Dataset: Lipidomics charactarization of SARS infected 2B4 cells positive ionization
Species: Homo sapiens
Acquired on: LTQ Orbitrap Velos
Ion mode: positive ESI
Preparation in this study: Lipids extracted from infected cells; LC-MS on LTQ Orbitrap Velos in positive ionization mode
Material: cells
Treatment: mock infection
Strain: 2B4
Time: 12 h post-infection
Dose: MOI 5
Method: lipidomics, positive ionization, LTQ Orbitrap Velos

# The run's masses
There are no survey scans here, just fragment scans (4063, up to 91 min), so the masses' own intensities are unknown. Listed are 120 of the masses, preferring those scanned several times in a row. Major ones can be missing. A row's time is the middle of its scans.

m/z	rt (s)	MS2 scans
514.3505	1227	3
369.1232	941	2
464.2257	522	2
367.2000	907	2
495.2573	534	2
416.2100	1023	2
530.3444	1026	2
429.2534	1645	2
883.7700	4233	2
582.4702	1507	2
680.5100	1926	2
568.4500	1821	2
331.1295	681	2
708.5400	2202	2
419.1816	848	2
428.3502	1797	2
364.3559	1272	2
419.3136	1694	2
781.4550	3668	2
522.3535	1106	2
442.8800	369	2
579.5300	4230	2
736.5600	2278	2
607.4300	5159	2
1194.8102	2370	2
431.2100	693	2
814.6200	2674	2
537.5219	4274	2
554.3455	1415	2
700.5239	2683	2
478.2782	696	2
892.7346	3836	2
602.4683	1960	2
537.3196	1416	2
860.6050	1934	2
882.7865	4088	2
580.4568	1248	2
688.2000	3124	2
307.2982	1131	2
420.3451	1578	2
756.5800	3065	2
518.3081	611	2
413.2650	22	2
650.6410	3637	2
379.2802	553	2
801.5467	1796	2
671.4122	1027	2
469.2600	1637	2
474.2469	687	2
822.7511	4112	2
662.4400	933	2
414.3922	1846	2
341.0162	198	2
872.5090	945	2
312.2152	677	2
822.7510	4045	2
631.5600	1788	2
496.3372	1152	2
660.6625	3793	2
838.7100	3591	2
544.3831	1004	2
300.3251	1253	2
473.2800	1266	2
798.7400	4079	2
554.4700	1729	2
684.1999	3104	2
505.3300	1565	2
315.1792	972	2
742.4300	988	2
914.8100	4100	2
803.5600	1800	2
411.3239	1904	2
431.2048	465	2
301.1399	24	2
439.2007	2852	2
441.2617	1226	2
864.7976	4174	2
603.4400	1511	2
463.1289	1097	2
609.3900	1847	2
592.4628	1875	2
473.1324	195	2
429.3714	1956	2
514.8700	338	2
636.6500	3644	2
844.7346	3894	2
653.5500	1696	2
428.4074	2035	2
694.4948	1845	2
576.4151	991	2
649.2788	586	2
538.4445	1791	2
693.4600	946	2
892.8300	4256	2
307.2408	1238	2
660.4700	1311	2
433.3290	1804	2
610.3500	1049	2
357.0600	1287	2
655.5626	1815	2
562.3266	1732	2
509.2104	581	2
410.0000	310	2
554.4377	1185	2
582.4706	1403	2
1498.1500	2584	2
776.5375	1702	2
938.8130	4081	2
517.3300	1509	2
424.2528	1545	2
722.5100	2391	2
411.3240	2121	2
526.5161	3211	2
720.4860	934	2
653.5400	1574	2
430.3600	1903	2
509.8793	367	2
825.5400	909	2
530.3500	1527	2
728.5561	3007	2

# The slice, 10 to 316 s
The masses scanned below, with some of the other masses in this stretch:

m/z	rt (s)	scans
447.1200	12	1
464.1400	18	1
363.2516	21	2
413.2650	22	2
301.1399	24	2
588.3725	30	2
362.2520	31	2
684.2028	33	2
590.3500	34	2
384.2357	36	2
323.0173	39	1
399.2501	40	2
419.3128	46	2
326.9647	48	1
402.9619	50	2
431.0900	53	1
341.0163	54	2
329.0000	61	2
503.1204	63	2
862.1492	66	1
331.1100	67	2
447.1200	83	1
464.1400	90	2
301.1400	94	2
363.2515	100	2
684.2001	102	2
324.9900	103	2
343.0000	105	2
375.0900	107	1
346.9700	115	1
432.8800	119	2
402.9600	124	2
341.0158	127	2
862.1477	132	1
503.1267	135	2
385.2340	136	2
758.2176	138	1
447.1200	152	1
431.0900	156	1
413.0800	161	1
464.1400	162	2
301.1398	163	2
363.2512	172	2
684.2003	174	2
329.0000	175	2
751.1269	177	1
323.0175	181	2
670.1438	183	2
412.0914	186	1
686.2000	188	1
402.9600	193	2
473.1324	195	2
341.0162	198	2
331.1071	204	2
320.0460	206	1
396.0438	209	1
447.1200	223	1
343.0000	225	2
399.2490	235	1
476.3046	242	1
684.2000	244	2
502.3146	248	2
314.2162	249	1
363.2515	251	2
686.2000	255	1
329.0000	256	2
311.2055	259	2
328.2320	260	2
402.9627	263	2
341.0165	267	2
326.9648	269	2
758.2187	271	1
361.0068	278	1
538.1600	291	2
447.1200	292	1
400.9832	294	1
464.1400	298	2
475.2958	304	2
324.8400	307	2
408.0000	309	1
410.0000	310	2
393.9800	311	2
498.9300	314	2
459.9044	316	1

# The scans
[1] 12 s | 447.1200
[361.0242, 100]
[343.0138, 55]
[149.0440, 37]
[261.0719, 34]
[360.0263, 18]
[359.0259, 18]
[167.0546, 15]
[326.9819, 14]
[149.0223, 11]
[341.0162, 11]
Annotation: By mass alone: 149.0440 C5H9O5+. Formula candidates: C21H23N2O7S+ 0.47.

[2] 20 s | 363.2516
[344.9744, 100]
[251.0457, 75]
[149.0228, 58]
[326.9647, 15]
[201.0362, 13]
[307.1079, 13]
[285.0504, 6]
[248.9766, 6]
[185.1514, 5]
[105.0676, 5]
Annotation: Ion formula probably C22H35O4+. Much of the strong signal is not assigned to this ion.

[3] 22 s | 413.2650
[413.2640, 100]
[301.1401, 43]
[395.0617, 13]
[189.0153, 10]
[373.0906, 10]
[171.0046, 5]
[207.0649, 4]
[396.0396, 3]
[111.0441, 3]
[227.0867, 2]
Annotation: Assigned ions: 301.1401 C16H22NaO4+, 207.0649 C11H11O4+, 189.0153 C8H6NaO4+, 111.0441 C6H7O2+. [M+Na]+ of C24H38O4; a weak lead is Dioctyl Phthalate, CCCCCCCCOC(=O)c1ccccc1C(=O)OCCCCCCCC or something close to it. Likely class: Benzene and substituted derivatives.

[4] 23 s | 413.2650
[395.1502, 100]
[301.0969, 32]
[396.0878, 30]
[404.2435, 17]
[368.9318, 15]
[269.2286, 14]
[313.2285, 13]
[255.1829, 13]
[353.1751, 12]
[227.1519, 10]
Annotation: The ion is C24H38NaO4+. A better scan would help confirm this. Much of the strong signal is not assigned to this ion.

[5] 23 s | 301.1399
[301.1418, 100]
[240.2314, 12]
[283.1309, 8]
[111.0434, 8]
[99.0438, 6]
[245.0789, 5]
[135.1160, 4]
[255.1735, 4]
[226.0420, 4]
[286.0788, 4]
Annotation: Mass differences fit H2O to 283.1309, C4H8 to 245.0789. Assigned ions: 135.1160 C10H15+, 111.0434 C6H7O2+, 99.0438 C5H7O2+. Ion formula probably C16H22NaO4+.

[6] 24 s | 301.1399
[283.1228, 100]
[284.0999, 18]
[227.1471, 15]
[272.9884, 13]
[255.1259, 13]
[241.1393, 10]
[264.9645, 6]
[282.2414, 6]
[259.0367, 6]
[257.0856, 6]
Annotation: Ion formula probably C16H22NaO4+. Much of the strong signal is not assigned to this ion.

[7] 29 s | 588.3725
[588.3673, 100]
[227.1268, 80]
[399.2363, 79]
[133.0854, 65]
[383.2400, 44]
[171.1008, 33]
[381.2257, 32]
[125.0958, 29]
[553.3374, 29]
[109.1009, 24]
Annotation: Mass differences fit H2O + NH3 to 553.3374. Formula candidates: C30H54NO10+ 0.61. Assuming C30H54NO10+: peaks explained: 399.2363 C21H35O7+, 227.1268 C12H19O4+.

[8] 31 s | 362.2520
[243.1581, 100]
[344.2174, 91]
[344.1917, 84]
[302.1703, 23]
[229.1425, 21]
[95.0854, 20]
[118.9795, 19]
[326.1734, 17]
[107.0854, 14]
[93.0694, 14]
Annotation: Fragments: 243.1581 C13H23O4+, 229.1425 C12H21O4+, 107.0854 C8H11+, 95.0854 C7H11+. Ion formula probably C18H36NO6+.

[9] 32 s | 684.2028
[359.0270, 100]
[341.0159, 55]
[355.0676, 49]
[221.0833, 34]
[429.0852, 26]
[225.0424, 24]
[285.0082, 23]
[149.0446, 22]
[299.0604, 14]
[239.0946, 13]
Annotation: Likely siloxane background ion.

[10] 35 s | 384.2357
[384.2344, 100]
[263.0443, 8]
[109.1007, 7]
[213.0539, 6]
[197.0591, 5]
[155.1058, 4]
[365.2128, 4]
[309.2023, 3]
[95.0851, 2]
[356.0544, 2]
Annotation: By mass alone: 155.1058 C9H15O2+, 109.1007 C8H13+, 95.0851 C7H11+.

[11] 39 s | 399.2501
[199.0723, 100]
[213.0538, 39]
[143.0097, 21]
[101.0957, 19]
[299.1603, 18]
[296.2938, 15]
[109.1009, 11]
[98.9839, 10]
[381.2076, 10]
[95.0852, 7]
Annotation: [M+H]+ of C18H39O7P; best candidate, uncertain: Tri(butoxyethyl)phosphate, CCCCOCCOP(=O)(OCCOCCCC)OCCOCCCC.
Possible structures for C18H39O7P [M+H]+ (probability): 59% Tri(butoxyethyl)phosphate, CCCCOCCOP(=O)(OCCOCCCC)OCCOCCCC; 5% tris[1-(2-methylpropoxy)ethyl] phosphate, CC(C)COC(C)OP(=O)(OC(C)OCC(C)C)OC(C)OCC(C)C; 3% tris[2-(2-methylpropoxy)ethyl] phosphate, CC(C)COCCOP(=O)(OCCOCC(C)C)OCCOCC(C)C; 33% other

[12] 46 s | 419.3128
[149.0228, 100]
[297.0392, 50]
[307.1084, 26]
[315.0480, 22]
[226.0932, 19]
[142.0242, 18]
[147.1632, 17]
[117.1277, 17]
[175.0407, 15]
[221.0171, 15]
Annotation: Ion formula probably C26H43O4+. A better scan would help confirm this.

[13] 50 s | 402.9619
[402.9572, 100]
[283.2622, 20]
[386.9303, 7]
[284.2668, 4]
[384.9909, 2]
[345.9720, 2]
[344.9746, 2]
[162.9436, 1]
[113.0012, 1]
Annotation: Likely inorganic or metal-containing ion. A better scan would help confirm this.

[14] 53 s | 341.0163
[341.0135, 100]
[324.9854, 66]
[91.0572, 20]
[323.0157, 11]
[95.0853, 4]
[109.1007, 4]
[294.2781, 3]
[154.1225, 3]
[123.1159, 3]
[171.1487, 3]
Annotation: By mass alone: 109.1007 C8H13+, 95.0853 C7H11+. Formula candidates: C14H14ClN2O2S2+ 0.25.

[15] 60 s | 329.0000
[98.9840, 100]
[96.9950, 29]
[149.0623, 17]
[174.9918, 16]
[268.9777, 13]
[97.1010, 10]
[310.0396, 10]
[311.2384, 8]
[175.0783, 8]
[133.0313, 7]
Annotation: Assigned ions: 98.9840 C2H4KO2+, 96.9950 CH5O3S+. Ion formula probably C10H14KN2O4S2+.
Possible structures for C10H14N2O4S2 [M+K]+ (probability): 42% sultiame, NS(=O)(=O)c1ccc(N2CCCCS2(=O)=O)cc1; 58% other

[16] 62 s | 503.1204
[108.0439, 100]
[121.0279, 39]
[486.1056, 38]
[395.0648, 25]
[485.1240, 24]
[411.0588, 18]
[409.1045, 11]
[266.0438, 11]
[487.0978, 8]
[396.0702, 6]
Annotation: By mass alone: 108.0439 C6H6NO+.

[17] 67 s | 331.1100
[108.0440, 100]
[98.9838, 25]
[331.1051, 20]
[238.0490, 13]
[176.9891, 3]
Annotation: By mass alone: 108.0440 C6H6NO+. Formula candidates: C11H20N2NaO8+ 0.43.

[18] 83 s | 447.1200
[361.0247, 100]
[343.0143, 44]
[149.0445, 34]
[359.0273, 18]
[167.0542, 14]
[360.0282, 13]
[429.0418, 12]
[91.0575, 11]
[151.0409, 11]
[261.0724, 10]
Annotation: Formula candidates: C21H23N2O7S+ 0.61. If right, neutral C21H22N2O7S, [M+H]+. Assuming C21H23N2O7S+: fragment formulas: 167.0542 C5H11O6+, 149.0445 C5H9O5+, 91.0575 C4H11S+.

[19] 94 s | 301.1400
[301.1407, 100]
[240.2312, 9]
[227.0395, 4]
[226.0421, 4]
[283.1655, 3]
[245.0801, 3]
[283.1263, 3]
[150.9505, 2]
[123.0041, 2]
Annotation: Ion formula probably C16H22NaO4+.

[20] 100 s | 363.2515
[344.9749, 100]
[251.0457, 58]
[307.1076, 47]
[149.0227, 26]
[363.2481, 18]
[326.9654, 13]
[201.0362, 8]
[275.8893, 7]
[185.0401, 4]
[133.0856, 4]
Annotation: Ion formula probably C22H35O4+. Much of the strong signal is not assigned to this ion.

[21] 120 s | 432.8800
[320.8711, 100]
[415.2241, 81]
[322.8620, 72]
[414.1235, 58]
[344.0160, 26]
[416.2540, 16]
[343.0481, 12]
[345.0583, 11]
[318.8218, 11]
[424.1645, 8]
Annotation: Likely inorganic or metal-containing ion. A better scan would help confirm this.

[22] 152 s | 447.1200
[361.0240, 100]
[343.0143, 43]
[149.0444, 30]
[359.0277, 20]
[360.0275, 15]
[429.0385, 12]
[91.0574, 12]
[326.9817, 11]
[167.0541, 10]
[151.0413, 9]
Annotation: Formula candidates: C21H23N2O7S+ 0.40.

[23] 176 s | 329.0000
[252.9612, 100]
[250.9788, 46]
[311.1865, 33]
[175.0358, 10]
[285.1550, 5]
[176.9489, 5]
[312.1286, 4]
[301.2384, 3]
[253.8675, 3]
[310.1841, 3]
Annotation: Likely inorganic or metal-containing ion. A better scan would help confirm this.

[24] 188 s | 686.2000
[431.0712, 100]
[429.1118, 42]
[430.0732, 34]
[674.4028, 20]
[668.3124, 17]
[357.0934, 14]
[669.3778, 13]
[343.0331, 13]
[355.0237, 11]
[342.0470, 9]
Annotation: Formula candidates: C24H42NNaO18P+ 0.13.

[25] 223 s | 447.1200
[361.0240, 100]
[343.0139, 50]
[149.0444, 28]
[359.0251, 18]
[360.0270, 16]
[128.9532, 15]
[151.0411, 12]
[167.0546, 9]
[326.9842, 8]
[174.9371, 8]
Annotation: Not annotated.

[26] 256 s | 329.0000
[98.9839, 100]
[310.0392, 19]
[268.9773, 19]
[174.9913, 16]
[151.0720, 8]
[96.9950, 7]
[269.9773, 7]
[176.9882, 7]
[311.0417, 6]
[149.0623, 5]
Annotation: Assigned ions: 98.9839 C2H4KO2+, 96.9950 CH5O3S+. Ion formula probably C10H14KN2O4S2+.
Possible structures for C10H14N2O4S2 [M+K]+ (probability): 42% sultiame, NS(=O)(=O)c1ccc(N2CCCCS2(=O)=O)cc1; 58% other

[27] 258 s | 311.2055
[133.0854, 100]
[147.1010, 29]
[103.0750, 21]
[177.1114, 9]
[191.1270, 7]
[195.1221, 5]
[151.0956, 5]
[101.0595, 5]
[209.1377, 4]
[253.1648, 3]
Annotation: Fragment formulas: 147.1010 C7H15O3+, 133.0854 C6H13O3+, 103.0750 C5H11O2+. Ion C14H31O7+, likely [M+H]+ of C14H30O7; structure open.
Possible structures for C14H30O7 [M+H]+ (probability): 24% COCCOCCOCCOCCOCCOCCOC; 6% OCCCOCCOCCOCCOCCOCCCO; 3% CC(O)COC(C)COCCOCCOCCOCCO (in silico); 3% CC(O)COCCOCCOCCOCCOCC(C)O (in silico); 64% other

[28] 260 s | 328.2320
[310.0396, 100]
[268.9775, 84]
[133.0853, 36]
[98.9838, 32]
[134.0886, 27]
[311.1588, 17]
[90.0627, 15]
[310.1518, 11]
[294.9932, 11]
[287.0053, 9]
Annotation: Ion formula probably C14H34NO7+. Another ion of the same compound would help confirm this.

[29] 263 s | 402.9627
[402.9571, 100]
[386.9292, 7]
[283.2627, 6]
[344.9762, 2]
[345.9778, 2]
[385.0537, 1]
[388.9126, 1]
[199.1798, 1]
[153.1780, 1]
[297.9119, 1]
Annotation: Likely inorganic or metal-containing ion. A better scan would help confirm this.

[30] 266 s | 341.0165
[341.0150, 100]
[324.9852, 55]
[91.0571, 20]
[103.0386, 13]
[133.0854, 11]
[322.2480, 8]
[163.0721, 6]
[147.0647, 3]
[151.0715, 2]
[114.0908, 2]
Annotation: By mass alone: 147.0647 C6H11O4+, 133.0854 C6H13O3+, 103.0386 C4H7O3+. Commonly read as 133.0854 (polyethylene glycol unit), though other structures fit.

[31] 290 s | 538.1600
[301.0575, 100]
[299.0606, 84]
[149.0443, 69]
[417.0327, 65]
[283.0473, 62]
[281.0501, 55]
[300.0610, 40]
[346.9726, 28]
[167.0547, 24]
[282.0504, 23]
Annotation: By mass alone: 149.0443 C5H9O5+.

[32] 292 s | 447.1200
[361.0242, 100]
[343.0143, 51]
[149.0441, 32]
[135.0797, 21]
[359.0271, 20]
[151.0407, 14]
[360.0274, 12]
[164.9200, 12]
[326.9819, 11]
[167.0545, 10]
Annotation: Formula candidates: C21H23N2O7S+ 0.58. If right, neutral C21H22N2O7S, [M+H]+. Assuming C21H23N2O7S+: assigned product ions: 167.0545 C5H11O6+, 149.0441 C5H9O5+, 135.0797 C9H11O+.

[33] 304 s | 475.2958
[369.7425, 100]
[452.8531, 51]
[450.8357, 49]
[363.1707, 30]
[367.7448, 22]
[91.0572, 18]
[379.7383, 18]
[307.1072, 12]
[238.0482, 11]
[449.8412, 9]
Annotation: Unknown.

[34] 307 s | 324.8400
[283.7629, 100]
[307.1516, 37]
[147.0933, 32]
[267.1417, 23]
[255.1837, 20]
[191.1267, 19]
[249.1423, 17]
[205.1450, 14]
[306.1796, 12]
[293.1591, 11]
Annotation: Likely inorganic or metal-containing ion. A better scan would help confirm this.

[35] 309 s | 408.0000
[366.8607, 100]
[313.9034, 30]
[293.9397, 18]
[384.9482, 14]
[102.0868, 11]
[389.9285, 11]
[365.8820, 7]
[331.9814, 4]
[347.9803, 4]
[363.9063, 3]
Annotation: Likely inorganic or metal-containing ion.

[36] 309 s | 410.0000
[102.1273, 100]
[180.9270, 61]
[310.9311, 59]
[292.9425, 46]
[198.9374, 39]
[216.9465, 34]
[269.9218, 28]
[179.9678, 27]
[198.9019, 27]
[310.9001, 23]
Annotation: Likely inorganic or metal-containing ion.

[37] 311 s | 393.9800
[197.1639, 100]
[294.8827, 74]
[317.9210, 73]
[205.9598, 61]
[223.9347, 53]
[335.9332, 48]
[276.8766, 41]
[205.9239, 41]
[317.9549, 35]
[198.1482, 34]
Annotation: Likely inorganic or metal-containing ion.

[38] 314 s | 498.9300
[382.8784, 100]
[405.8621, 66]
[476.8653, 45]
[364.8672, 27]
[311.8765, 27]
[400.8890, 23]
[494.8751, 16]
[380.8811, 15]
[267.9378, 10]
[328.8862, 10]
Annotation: Likely inorganic or metal-containing ion.

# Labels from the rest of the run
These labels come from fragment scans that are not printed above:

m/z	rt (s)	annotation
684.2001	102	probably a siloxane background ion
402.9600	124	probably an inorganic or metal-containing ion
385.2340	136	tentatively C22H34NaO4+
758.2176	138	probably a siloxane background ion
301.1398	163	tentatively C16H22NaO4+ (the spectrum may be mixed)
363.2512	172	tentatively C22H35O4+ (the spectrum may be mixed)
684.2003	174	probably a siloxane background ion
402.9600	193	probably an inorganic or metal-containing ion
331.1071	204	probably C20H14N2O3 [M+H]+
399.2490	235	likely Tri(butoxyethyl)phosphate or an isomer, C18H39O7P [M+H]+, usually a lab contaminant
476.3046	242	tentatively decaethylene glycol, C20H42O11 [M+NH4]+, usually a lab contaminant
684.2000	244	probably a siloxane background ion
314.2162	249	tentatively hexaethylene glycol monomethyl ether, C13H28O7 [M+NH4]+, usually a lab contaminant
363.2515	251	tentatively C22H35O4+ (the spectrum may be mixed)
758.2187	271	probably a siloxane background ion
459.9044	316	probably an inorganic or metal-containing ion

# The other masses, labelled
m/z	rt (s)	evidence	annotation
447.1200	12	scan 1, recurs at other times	unknown (perhaps background, or a peak's tail)
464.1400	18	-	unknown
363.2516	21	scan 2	tentatively C22H35O4+ (the spectrum may be mixed)
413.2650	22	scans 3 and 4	tentatively Dioctyl Phthalate or an isomer, C24H38O4 [M+Na]+, usually a lab contaminant
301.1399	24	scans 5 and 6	tentatively C16H22NaO4+
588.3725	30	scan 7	unknown
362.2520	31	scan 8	tentatively C18H36NO6+
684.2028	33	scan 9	probably a siloxane background ion
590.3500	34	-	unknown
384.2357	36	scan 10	unknown
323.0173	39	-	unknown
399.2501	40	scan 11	tentatively Tri(butoxyethyl)phosphate, C18H39O7P [M+H]+, usually a lab contaminant
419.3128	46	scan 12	tentatively C26H43O4+
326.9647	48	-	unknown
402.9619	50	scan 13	probably an inorganic or metal-containing ion
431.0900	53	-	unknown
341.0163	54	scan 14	unknown
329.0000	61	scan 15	tentatively C10H14KN2O4S2+
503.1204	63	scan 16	unknown
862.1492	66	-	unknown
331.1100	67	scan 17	unknown
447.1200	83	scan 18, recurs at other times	unknown (perhaps background, or a peak's tail)
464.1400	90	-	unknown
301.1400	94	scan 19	tentatively C16H22NaO4+
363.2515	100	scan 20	tentatively C22H35O4+ (the spectrum may be mixed)
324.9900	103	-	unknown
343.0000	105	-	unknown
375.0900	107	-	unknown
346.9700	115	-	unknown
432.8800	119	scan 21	probably an inorganic or metal-containing ion
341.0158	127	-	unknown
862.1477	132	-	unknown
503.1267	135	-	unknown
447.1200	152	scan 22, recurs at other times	unknown (perhaps background, or a peak's tail)
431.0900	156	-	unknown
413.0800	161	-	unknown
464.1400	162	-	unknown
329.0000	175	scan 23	probably an inorganic or metal-containing ion
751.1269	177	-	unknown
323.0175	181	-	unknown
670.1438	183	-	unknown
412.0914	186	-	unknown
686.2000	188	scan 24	unknown
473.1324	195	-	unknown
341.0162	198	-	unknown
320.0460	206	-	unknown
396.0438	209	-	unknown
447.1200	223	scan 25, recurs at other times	unknown (perhaps background, or a peak's tail)
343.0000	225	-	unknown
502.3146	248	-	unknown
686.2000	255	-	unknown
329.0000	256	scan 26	tentatively C10H14KN2O4S2+
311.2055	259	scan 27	probably C14H30O7 [M+H]+
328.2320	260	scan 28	tentatively C14H34NO7+
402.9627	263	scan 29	probably an inorganic or metal-containing ion
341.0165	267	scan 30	unknown
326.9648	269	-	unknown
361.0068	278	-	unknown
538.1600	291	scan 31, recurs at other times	unknown (perhaps background, or a peak's tail)
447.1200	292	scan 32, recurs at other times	unknown (perhaps background, or a peak's tail)
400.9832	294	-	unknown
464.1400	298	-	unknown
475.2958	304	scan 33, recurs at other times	unknown (perhaps background, or a peak's tail)
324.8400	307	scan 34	probably an inorganic or metal-containing ion
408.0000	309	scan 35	probably an inorganic or metal-containing ion
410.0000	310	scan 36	probably an inorganic or metal-containing ion
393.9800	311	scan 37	probably an inorganic or metal-containing ion
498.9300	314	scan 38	probably an inorganic or metal-containing ion